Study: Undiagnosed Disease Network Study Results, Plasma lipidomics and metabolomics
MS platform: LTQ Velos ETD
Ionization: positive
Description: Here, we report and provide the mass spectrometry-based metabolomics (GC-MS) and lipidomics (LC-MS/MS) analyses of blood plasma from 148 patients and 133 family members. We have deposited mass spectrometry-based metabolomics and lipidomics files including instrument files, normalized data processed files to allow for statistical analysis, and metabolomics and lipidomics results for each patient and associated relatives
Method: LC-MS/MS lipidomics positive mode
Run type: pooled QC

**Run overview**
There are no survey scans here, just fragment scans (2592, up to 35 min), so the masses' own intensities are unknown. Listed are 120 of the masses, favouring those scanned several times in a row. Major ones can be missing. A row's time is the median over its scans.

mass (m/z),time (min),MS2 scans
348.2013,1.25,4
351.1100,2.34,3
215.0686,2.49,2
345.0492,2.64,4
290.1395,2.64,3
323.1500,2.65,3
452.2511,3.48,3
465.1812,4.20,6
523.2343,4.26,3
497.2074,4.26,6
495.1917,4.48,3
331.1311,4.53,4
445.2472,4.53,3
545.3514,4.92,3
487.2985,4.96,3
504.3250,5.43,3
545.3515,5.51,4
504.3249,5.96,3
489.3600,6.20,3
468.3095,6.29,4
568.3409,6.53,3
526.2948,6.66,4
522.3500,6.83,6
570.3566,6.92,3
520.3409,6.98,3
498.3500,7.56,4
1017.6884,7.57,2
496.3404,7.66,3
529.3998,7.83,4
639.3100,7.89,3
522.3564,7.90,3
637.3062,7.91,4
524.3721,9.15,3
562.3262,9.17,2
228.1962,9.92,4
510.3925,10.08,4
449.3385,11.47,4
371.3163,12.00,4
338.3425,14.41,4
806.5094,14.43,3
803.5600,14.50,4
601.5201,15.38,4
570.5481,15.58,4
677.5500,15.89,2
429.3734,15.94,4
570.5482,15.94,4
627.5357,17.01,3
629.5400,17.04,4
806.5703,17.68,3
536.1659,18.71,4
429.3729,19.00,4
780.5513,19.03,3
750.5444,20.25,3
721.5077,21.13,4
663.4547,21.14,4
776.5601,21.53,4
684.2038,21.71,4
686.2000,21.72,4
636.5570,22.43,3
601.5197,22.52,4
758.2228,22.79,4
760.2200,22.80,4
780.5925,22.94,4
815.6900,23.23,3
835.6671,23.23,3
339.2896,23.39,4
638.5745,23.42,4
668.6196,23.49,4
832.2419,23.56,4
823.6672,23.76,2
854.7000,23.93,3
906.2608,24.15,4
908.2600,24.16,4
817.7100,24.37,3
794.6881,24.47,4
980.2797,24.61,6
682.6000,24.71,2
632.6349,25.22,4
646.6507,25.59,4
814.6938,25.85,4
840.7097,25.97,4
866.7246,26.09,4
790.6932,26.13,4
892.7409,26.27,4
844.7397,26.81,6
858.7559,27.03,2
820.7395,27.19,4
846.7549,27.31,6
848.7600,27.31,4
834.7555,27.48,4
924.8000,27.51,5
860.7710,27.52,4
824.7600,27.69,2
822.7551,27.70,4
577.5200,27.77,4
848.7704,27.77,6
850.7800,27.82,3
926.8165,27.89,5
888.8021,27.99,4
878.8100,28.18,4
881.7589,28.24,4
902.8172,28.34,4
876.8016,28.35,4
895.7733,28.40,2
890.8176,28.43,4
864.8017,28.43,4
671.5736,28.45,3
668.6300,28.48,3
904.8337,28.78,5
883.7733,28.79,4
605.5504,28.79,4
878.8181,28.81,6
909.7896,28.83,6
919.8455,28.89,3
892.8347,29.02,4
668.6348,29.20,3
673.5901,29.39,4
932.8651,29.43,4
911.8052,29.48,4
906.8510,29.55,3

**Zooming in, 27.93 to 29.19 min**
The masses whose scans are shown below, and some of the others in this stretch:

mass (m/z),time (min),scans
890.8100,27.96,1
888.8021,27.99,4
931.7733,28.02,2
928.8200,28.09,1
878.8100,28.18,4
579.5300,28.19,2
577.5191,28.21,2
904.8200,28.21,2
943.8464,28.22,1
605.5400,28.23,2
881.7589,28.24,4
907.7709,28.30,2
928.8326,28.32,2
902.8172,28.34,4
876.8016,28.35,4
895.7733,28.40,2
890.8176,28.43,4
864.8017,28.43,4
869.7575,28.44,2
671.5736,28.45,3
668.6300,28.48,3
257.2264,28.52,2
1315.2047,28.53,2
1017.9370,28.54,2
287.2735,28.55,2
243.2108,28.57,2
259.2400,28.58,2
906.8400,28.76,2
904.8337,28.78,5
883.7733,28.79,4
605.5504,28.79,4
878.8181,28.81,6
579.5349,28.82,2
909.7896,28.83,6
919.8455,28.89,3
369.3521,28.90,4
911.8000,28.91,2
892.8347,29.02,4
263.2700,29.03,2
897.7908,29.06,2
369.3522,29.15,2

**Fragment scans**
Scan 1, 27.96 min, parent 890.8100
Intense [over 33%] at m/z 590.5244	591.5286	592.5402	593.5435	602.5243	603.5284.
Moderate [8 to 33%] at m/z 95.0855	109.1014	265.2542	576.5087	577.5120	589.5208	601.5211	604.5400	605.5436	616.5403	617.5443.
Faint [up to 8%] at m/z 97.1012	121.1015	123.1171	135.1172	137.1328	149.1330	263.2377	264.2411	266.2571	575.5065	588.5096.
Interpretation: Ion formula probably C56H106NO6+. What was isolated is the M+2 isotope of that ion.

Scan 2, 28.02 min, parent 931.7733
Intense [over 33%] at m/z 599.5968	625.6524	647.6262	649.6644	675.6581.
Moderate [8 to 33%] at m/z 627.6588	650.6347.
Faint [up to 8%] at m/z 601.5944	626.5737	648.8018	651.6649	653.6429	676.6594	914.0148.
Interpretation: Ion C59H104NaO6+, likely [M+Na]+ of C59H104O6; structure open. A better scan would help confirm this. (p = 0.90).
Peak formulas, by exact mass: 599.5968 C38H79O4+; 601.5944 C41H77O2+; 625.6524 C41H85O3+; 651.6649 C43H87O3+; 653.6429 C42H85O4+

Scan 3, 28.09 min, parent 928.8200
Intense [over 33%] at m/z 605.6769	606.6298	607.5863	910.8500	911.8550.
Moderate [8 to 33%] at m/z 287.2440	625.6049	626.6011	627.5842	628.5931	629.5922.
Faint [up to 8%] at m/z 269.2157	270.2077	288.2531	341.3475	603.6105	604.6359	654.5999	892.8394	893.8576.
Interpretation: Ion formula probably C59H108NO6+. What was isolated is the M+2 isotope of that ion.

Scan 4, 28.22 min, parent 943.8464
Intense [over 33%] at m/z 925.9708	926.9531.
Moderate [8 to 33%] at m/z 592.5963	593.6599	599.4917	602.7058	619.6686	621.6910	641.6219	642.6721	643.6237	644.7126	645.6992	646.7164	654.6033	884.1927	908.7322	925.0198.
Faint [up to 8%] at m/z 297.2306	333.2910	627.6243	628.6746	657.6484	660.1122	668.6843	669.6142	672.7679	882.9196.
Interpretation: Ion formula probably C59H111N2O6+. Another ion of the same compound would help confirm this.

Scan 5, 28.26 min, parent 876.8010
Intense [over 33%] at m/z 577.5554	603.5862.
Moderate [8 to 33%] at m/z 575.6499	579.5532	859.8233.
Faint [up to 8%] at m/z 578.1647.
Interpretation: Ion formula probably C55H106NO6+.
Peak formulas, by exact mass: 575.6499 C41H83+; 577.5554 C38H73O3+

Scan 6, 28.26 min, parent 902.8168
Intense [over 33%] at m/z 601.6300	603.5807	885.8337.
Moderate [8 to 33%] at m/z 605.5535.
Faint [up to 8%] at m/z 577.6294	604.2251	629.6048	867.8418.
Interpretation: Ion formula probably C57H108NO6+.

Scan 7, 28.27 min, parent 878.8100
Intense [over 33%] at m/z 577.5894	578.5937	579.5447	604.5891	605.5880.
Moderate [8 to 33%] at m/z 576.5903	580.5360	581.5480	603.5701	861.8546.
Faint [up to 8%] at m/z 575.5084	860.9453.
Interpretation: Ion formula probably C55H106NO6+. What was isolated is the M+2 isotope of that ion.

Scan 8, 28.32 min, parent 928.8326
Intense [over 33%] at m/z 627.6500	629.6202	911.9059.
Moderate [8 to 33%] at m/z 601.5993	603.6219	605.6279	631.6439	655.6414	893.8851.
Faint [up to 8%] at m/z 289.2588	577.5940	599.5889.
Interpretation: Ion formula probably C59H110NO6+. A better scan would help confirm this.

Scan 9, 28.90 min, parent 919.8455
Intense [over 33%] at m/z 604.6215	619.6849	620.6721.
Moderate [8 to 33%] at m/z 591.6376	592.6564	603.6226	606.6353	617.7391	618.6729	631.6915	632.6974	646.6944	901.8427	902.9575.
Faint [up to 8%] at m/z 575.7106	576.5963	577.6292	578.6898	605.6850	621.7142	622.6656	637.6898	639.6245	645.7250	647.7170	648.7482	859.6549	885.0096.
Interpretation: Ion formula probably C57H111N2O6+. Another ion of the same compound would help confirm this.

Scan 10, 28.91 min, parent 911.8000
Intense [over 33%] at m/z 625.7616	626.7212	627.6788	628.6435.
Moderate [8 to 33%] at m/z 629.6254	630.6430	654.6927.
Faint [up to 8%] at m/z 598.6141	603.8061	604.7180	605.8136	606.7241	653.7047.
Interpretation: Ion formula probably C57H108NaO6+. A better scan would help confirm this.

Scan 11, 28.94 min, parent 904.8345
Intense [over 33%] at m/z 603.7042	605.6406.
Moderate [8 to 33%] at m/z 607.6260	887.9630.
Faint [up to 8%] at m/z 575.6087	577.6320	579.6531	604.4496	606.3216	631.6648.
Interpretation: Ion formula probably C57H110NO6+. A better scan would help confirm this.

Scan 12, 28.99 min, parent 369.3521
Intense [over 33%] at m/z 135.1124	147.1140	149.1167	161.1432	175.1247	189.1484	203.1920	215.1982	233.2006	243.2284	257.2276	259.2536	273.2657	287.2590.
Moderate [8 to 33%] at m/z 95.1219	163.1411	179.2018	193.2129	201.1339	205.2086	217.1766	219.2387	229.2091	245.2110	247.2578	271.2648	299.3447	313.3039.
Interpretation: Ion formula C27H45+; adduct and structure open. A better scan would help confirm this. Much of the strong signal is not assigned to this ion.

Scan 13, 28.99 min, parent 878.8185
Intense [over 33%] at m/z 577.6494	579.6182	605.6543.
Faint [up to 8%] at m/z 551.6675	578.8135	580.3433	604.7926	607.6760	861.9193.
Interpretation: Ion formula C55H108NO6+; adduct and structure open. A better scan would help confirm this.

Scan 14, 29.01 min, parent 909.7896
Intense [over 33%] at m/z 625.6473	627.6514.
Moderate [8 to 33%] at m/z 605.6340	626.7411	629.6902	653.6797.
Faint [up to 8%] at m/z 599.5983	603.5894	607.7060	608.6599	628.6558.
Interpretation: Ion formula C57H106NaO6+; adduct and structure open. A better scan would help confirm this.

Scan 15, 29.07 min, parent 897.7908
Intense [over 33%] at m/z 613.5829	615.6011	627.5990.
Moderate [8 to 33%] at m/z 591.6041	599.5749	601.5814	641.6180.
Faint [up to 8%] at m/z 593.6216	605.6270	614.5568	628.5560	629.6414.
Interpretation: Ion formula probably C56H106NaO6+. A better scan would help confirm this.

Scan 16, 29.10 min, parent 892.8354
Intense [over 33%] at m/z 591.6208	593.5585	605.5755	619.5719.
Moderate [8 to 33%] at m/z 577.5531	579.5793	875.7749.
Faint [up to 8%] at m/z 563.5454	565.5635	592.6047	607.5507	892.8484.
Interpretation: Ion formula probably C56H110NO6+.

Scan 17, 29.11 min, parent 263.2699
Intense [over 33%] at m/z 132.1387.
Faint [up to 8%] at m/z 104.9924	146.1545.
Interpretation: Ion formula probably C14H35N2O2+. (p = 0.74).
Peak formulas, by exact mass: 132.1387 C7H18NO+ loss of C7H17NO

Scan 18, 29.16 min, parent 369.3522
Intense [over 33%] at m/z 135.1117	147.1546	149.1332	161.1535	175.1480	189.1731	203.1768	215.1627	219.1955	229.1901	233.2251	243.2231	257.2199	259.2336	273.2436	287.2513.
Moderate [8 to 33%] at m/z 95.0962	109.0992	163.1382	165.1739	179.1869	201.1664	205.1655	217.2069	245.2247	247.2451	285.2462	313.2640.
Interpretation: Ion formula C27H45+; adduct and structure open. A better scan would help confirm this. Much of the strong signal is not assigned to this ion.

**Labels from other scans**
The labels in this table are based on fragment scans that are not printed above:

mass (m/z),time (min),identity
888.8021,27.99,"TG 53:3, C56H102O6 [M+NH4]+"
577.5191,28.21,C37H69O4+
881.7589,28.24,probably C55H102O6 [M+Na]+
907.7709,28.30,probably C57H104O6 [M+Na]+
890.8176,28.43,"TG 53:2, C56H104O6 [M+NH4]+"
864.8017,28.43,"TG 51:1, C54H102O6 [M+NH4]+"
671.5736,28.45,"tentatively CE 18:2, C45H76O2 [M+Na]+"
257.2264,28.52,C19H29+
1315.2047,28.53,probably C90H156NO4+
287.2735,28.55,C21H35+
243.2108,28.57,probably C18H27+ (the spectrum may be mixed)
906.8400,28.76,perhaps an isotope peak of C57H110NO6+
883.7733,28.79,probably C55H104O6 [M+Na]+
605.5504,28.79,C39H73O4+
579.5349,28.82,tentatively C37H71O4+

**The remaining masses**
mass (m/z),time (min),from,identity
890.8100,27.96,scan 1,perhaps an isotope peak of C56H106NO6+
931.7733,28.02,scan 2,probably C59H104O6 [M+Na]+
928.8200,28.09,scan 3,perhaps an isotope peak of C59H108NO6+
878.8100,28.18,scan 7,perhaps an isotope peak of C55H106NO6+
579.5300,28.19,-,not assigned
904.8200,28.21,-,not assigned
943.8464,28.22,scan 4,tentatively C59H111N2O6+
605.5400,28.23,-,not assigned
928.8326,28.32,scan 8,tentatively C59H110NO6+
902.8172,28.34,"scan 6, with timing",probably [M+NH4]+ of the molecule that gives 907.7709 (C57H104O6)
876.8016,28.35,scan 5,tentatively C55H106NO6+
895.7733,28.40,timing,probably [M+Na]+ of the molecule that gives 890.8176 (TG 53:2)
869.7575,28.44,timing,probably [M+Na]+ of the molecule that gives 864.8017 (TG 51:1)
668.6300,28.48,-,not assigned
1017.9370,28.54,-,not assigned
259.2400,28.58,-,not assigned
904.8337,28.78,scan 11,tentatively C57H110NO6+
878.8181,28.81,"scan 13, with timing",probably [M+NH4]+ of the molecule that gives 883.7733 (C55H104O6)
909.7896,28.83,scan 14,probably C57H106NaO6+
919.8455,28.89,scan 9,tentatively C57H111N2O6+
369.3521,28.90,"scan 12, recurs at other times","probably C27H45+ (the spectrum may be mixed) (perhaps background, or a peak's tail)"
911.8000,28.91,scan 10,tentatively C57H108NaO6+
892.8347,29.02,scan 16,tentatively C56H110NO6+
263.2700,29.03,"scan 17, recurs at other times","tentatively C14H35N2O2+ (perhaps background, or a peak's tail)"
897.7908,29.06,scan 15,tentatively C56H106NaO6+
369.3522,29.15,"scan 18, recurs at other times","probably C27H45+ (the spectrum may be mixed) (perhaps background, or a peak's tail)"

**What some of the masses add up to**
- At 28.30 min, 2 masses probably come from one molecule, C57H104O6: 907.7709 [M+Na]+ and 902.8172 [M+NH4]+.
- At 28.43 min, 2 masses probably come from one molecule, TG 53:2 (C56H104O6): 890.8176 [M+NH4]+ and 895.7733 [M+Na]+.
- At 28.43 min, 2 masses probably come from one molecule, TG 51:1 (C54H102O6): 864.8017 [M+NH4]+ and 869.7575 [M+Na]+.
- At 28.79 min, 2 masses probably come from one molecule, C55H104O6: 883.7733 [M+Na]+ and 878.8181 [M+NH4]+.